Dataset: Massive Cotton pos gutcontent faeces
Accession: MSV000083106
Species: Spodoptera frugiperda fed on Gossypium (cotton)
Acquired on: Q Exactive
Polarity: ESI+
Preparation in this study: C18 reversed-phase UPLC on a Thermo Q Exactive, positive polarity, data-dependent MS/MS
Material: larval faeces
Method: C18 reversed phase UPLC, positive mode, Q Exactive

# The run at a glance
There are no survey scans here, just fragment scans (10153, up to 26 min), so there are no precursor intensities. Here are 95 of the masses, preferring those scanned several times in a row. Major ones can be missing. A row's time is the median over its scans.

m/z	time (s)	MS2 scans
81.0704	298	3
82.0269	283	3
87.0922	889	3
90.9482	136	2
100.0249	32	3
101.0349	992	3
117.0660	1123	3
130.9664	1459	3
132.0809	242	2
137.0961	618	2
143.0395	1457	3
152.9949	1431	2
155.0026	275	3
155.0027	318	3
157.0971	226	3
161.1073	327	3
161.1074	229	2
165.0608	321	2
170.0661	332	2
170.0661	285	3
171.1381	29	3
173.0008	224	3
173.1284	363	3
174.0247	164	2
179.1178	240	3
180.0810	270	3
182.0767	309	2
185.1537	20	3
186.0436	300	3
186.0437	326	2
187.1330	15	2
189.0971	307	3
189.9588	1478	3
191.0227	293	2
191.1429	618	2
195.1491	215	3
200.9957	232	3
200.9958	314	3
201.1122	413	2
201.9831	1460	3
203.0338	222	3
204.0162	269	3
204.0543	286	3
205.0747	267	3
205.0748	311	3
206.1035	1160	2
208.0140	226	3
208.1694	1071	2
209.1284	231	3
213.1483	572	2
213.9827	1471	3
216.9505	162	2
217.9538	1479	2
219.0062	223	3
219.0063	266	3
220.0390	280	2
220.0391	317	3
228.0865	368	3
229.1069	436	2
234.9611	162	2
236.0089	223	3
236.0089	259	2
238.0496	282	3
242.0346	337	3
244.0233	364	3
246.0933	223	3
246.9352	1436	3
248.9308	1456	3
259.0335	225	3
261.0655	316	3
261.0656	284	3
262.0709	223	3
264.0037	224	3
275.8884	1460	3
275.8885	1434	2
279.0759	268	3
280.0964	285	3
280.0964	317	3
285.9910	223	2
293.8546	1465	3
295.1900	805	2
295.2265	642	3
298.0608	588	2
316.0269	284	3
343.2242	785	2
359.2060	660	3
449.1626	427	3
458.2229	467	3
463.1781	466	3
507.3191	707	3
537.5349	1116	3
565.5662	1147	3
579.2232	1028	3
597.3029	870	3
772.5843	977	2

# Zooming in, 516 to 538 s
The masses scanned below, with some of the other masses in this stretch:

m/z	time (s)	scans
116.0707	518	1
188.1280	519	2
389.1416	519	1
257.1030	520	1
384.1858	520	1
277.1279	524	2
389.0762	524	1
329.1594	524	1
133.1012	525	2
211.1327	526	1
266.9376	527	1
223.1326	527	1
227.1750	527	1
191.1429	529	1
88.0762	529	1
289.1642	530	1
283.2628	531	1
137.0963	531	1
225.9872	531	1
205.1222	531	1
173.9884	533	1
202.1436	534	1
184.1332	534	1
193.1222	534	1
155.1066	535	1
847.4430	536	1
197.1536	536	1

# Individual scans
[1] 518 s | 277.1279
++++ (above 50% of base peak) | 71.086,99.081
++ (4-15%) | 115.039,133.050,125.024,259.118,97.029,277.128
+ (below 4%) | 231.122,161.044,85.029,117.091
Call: Ion formula C12H21O7+; adduct and structure open. Estimated probability 1.00.
Peak assignments:
- 277.128 C12H21O7+ precursor
- 259.118 C12H19O6+ loss of H2O
- 133.050 C5H9O4+
- 125.024 C6H5O3+
- 115.039 C5H7O3+
- 99.081 C6H11O+
- 97.029 C5H5O2+
- 71.086 C5H11+

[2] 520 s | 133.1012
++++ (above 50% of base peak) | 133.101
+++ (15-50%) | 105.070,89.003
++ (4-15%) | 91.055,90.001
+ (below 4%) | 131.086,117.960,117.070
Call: Ion formula C10H13+; adduct and structure open. Estimated probability 1.00.
Peak assignments:
- 133.101 C10H13+ precursor
- 117.070 C9H9+ loss of CH4
- 105.070 C8H9+ loss of C2H4
- 91.055 C7H7+ loss of C3H6

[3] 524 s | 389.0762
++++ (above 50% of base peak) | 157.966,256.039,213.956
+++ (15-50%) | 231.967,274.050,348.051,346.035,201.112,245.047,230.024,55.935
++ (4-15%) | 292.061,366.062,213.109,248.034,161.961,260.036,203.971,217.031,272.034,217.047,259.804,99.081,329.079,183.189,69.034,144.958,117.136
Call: Likely iron adduct ion: FeC14H23NO8+. Estimated probability 0.71.

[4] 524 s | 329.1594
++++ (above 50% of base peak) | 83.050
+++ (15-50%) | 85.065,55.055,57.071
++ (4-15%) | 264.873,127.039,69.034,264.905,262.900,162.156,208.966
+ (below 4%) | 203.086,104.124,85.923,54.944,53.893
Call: Ion formula C16H25O7+; adduct and structure open. Estimated probability 0.96.
Peak assignments:
- 127.039 C6H7O3+
- 85.065 C5H9O+
- 83.050 C5H7O+
- 69.034 C4H5O+
- 57.071 C4H9+
- 55.055 C4H7+

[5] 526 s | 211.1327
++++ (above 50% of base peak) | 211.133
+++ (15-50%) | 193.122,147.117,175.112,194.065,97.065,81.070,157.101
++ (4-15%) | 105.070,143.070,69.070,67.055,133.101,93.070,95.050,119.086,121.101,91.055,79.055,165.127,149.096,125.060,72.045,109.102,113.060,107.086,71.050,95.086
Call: Ion formula C12H19O3+; adduct and structure open. Estimated probability 0.97.
Peak assignments:
- 211.133 C12H19O3+ precursor
- 193.122 C12H17O2+ loss of H2O
- 175.112 C12H15O+ loss of 2 H2O
- 165.127 C11H17O+ loss of CH2O2
- 157.101 C12H13+ loss of 3 H2O
- 149.096 C10H13O+ loss of C2H6O2
- 147.117 C11H15+ loss of CH2O2 + H2O
- 143.070 C7H11O3+ loss of C5H8
- 133.101 C10H13+ loss of C2H6O3
- 125.060 C7H9O2+ loss of C5H10O
- 121.101 C9H13+ loss of C3H6O3
- 119.086 C9H11+ loss of C3H8O3
- 113.060 C6H9O2+ loss of C6H10O
- 109.102 C8H13+
- 107.086 C8H11+
- 105.070 C8H9+
- 97.065 C6H9O+
- 95.086 C7H11+
- 95.050 C6H7O+
- 93.070 C7H9+
- 91.055 C7H7+
- 81.070 C6H9+
- 79.055 C6H7+
- 71.050 C4H7O+
- 69.070 C5H9+
- 67.055 C5H7+

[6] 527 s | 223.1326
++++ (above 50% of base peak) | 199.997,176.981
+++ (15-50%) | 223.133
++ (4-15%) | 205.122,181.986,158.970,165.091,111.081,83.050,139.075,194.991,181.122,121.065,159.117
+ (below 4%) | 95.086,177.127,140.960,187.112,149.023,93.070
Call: Likely formula C13H18O3 ([M+H]+, ion C13H19O3+). Much of the strong signal is not assigned to this ion.

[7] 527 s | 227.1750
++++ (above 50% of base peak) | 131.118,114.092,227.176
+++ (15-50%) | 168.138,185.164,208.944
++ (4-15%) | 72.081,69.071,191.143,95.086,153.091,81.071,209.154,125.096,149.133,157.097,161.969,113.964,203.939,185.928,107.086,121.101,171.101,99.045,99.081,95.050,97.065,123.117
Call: Ion formula C12H23N2O2+; adduct and structure open. Estimated probability 0.93.
Peak assignments:
- 227.176 C12H23N2O2+ precursor
- 185.164 C10H21N2O+ loss of C2H2O
- 168.138 C10H18NO+ loss of C2H5NO
- 157.097 C7H13N2O2+ loss of C5H10
- 153.091 C9H13O2+ loss of C3H10N2
- 149.133 C11H17+ loss of CH6N2O2
- 131.118 C6H15N2O+ loss of C6H8O
- 125.096 C8H13O+
- 123.117 C9H15+
- 121.101 C9H13+
- 114.092 C6H12NO+
- 107.086 C8H11+
- 99.081 C6H11O+
- 99.045 C5H7O2+
- 97.065 C6H9O+
- 95.086 C7H11+
- 95.050 C6H7O+
- 81.071 C6H9+
- 72.081 C4H10N+
- 69.071 C5H9+

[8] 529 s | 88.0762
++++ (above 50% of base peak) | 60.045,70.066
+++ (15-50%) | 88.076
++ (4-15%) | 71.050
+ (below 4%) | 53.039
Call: Likely formula C4H9NO ([M+H]+, ion C4H10NO+). Estimated probability 0.91.
Ranked candidates for C4H9NO [M+H]+:
- N-ethylacetamide, CCNC(C)=O, p=43%
- 3-methylazetidin-2-ol, CC1CNC1O, p=6%
- 1-methylazetidin-2-ol, CN1CCC1O, p=6%
- 2-methylazetidin-2-ol, CC1(O)CCN1, p=4%
- something else, p=41%
Peak assignments:
- 88.076 C4H10NO+ precursor
- 71.050 C4H7O+ loss of NH3
- 70.066 C4H8N+ loss of H2O
- 60.045 C2H6NO+ loss of C2H4

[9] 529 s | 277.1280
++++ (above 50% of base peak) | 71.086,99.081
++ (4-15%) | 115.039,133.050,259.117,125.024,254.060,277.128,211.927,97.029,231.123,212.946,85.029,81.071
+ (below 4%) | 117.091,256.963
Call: Ion formula C12H21O7+; adduct and structure open. Estimated probability 1.00.
Peak assignments:
- 277.128 C12H21O7+ precursor
- 231.123 C11H19O5+ loss of CH2O2
- 133.050 C5H9O4+
- 125.024 C6H5O3+
- 115.039 C5H7O3+
- 99.081 C6H11O+
- 97.029 C5H5O2+
- 85.029 C4H5O2+
- 81.071 C6H9+
- 71.086 C5H11+

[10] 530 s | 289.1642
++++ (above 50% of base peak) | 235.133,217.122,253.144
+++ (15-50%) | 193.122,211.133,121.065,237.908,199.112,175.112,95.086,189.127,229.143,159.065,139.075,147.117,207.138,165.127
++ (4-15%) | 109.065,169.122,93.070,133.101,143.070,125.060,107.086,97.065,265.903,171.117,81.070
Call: Likely formula C14H24O6 ([M+H]+, ion C14H25O6+). Estimated probability 0.97.
Ranked candidates for C14H24O6 [M+H]+:
- 3,10-dihydroxy-4,9-dimethyldodec-6-enedioic acid, CC(CC=CCC(C)C(O)CC(=O)O)C(O)CC(=O)O, p=15%
- something else, p=85%
Peak assignments:
- 253.144 C14H21O4+ loss of 2 H2O
- 235.133 C14H19O3+ loss of 3 H2O
- 229.143 C12H21O4+ loss of C2H4O2
- 217.122 C14H17O2+
- 211.133 C12H19O3+ loss of C2H6O3
- 207.138 C13H19O2+
- 199.112 C14H15O+
- 193.122 C12H17O2+
- 189.127 C13H17O+
- 175.112 C12H15O+
- 171.117 C13H15+
- 169.122 C10H17O2+
- 165.127 C11H17O+
- 159.065 C7H11O4+
- 147.117 C11H15+
- 143.070 C7H11O3+
- 139.075 C8H11O2+
- 133.101 C10H13+
- 125.060 C7H9O2+
- 121.065 C8H9O+
- 109.065 C7H9O+
- 107.086 C8H11+
- 97.065 C6H9O+
- 95.086 C7H11+
- 93.070 C7H9+
- 81.070 C6H9+

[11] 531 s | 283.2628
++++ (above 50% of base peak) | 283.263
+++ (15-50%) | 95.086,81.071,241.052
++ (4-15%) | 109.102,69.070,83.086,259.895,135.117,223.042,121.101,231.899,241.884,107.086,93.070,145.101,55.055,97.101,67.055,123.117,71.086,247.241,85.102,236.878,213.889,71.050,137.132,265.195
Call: Ion formula C18H35O2+; adduct and structure open. Estimated probability 1.00.
Peak assignments:
- 283.263 C18H35O2+ precursor
- 137.132 C10H17+
- 135.117 C10H15+
- 123.117 C9H15+
- 121.101 C9H13+
- 109.102 C8H13+
- 107.086 C8H11+
- 97.101 C7H13+
- 95.086 C7H11+
- 93.070 C7H9+
- 85.102 C6H13+
- 83.086 C6H11+
- 81.071 C6H9+
- 71.086 C5H11+
- 71.050 C4H7O+
- 69.070 C5H9+
- 67.055 C5H7+
- 55.055 C4H7+

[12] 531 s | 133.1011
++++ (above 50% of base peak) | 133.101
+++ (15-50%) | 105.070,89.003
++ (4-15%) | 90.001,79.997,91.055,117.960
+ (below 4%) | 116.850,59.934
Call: Ion formula C10H13+; adduct and structure open. A better scan would help confirm this.

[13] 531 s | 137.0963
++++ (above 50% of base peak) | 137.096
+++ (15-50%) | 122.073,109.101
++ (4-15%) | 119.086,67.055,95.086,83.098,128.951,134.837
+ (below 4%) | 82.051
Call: Ion formula C9H13O+; adduct and structure open. Estimated probability 1.00.
Peak assignments:
- 137.096 C9H13O+ precursor
- 122.073 C8H10O+•
- 119.086 C9H11+ loss of H2O
- 109.101 C8H13+ loss of CO
- 95.086 C7H11+ loss of C2H2O
- 67.055 C5H7+ loss of C4H6O

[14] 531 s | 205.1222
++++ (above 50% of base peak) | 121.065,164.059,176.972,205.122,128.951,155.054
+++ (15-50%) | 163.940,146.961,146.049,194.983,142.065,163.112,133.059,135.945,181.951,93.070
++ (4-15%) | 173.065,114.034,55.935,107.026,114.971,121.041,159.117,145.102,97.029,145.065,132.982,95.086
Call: Ion formula probably C13H17O2+. Much of the strong signal is not assigned to this ion.

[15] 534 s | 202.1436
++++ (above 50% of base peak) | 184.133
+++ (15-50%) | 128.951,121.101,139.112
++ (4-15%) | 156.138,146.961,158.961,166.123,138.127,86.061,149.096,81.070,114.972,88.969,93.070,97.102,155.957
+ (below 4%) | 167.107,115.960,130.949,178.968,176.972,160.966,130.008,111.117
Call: Likely formula C10H19NO3 ([M+H]+, ion C10H20NO3+). Estimated probability 0.97.
Ranked candidates for C10H19NO3 [M+H]+:
- 10-amino-10-oxodecanoic acid, NC(=O)CCCCCCCCC(=O)O, p=46%
- something else, p=54%
Peak assignments:
- 184.133 C10H18NO2+ loss of H2O
- 166.123 C10H16NO+ loss of 2 H2O
- 156.138 C9H18NO+ loss of CH2O2
- 149.096 C10H13O+ loss of 2 H2O + NH3
- 139.112 C9H15O+ loss of CH5NO2
- 138.127 C9H16N+ loss of CH2O2 + H2O
- 121.101 C9H13+
- 97.102 C7H13+
- 93.070 C7H9+
- 86.061 C4H8NO+
- 81.070 C6H9+

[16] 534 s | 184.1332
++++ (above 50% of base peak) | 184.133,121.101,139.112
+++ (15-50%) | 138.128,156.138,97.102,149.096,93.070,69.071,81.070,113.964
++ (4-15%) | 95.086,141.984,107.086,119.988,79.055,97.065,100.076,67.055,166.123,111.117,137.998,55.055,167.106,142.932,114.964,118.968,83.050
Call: Comes out with scan 15, and together they fit one molecule, C10H19NO3, as [M+H]+ there and [M+H-H2O]+ here. So this ion is probably C10H18NO2+.
Peak assignments:
- 184.133 C10H18NO2+ precursor
- 167.106 C10H15O2+ loss of NH3
- 166.123 C10H16NO+ loss of H2O
- 156.138 C9H18NO+ loss of CO
- 149.096 C10H13O+ loss of H2O + NH3
- 139.112 C9H15O+ loss of CH3NO
- 138.128 C9H16N+ loss of CH2O2
- 121.101 C9H13+ loss of CH5NO2
- 111.117 C8H15+ loss of C2H3NO2
- 107.086 C8H11+ loss of C2H7NO2
- 100.076 C5H10NO+ loss of C5H8O
- 97.102 C7H13+ loss of C3H5NO2
- 97.065 C6H9O+ loss of C4H9NO
- 95.086 C7H11+ loss of C3H7NO2
- 93.070 C7H9+ loss of C3H9NO2
- 83.050 C5H7O+
- 81.070 C6H9+
- 79.055 C6H7+
- 69.071 C5H9+
- 67.055 C5H7+
- 55.055 C4H7+

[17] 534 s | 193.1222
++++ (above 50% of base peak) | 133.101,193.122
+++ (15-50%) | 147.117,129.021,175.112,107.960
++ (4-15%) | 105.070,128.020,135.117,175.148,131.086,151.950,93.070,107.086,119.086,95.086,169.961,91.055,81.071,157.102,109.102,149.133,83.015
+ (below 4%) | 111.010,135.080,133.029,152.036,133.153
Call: Ion formula C12H17O2+; adduct and structure open. Estimated probability 1.00.
Peak assignments:
- 193.122 C12H17O2+ precursor
- 175.112 C12H15O+ loss of H2O
- 157.102 C12H13+ loss of 2 H2O
- 149.133 C11H17+ loss of CO2
- 147.117 C11H15+ loss of CH2O2
- 135.117 C10H15+ loss of C2H2O2
- 133.101 C10H13+ loss of C2H4O2
- 131.086 C10H11+ loss of C2H6O2
- 119.086 C9H11+ loss of C3H6O2
- 109.102 C8H13+ loss of C4H4O2
- 107.086 C8H11+ loss of C4H6O2
- 105.070 C8H9+ loss of C4H8O2
- 95.086 C7H11+ loss of C5H6O2
- 93.070 C7H9+
- 91.055 C7H7+
- 81.071 C6H9+

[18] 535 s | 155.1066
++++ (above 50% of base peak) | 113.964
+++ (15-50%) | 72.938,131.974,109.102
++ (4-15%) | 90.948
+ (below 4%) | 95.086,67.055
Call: Likely formula C9H14O2 ([M+H]+, ion C9H15O2+). Much of the strong signal is not assigned to this ion.

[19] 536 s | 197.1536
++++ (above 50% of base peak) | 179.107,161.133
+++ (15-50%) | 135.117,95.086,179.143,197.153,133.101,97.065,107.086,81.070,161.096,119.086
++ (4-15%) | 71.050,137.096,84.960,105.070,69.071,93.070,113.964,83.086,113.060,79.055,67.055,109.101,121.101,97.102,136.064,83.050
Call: Ion formula C12H21O2+; adduct and structure open. Estimated probability 0.99.
Peak assignments:
- 197.153 C12H21O2+ precursor
- 179.143 C12H19O+ loss of H2O
- 161.133 C12H17+ loss of 2 H2O
- 137.096 C9H13O+ loss of C3H8O
- 135.117 C10H15+ loss of C2H6O2
- 133.101 C10H13+
- 121.101 C9H13+ loss of C3H8O2
- 119.086 C9H11+
- 113.060 C6H9O2+ loss of C6H12
- 109.101 C8H13+ loss of C4H8O2
- 107.086 C8H11+ loss of C4H10O2
- 105.070 C8H9+
- 97.102 C7H13+
- 97.065 C6H9O+
- 95.086 C7H11+
- 93.070 C7H9+
- 83.086 C6H11+
- 83.050 C5H7O+
- 81.070 C6H9+
- 79.055 C6H7+
- 71.050 C4H7O+
- 69.071 C5H9+
- 67.055 C5H7+

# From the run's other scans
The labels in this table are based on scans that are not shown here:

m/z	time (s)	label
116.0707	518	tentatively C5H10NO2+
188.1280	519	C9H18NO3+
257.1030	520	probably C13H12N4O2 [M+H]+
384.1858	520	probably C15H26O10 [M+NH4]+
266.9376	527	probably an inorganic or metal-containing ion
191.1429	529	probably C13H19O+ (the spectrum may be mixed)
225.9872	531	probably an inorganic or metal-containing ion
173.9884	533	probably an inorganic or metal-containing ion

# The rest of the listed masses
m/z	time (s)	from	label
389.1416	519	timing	probably [M+Na]+ of the molecule that gives 384.1858 (C15H26O10)
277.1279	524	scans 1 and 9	C12H21O7+
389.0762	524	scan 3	probably an iron adduct ion
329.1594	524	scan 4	C16H25O7+
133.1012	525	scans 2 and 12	C10H13+
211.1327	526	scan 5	C12H19O3+
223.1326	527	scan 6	probably C13H18O3 [M+H]+ (the spectrum may be mixed)
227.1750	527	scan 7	C12H23N2O2+
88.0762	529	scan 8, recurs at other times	probably C4H9NO [M+H]+ (perhaps background, or a peak's tail)
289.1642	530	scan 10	probably C14H24O6 [M+H]+
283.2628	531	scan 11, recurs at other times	C18H35O2+ (perhaps background, or a peak's tail)
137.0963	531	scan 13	C9H13O+
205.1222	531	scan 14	tentatively C13H17O2+ (the spectrum may be mixed)
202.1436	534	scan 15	probably C10H19NO3 [M+H]+
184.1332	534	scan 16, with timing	probably [M+H-H2O]+ of the molecule that gives 202.1436 (C10H19NO3)
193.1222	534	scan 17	C12H17O2+
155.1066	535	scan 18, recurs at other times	probably C9H14O2 [M+H]+ (the spectrum may be mixed) (perhaps background, or a peak's tail)
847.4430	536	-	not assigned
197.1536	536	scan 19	C12H21O2+

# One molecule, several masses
- At 520 s, 2 masses probably come from one molecule, C15H26O10: 384.1858 [M+NH4]+ and 389.1416 [M+Na]+.
- At 534 s, 2 masses probably come from one molecule, C10H19NO3: 202.1436 [M+H]+ and 184.1332 [M+H-H2O]+.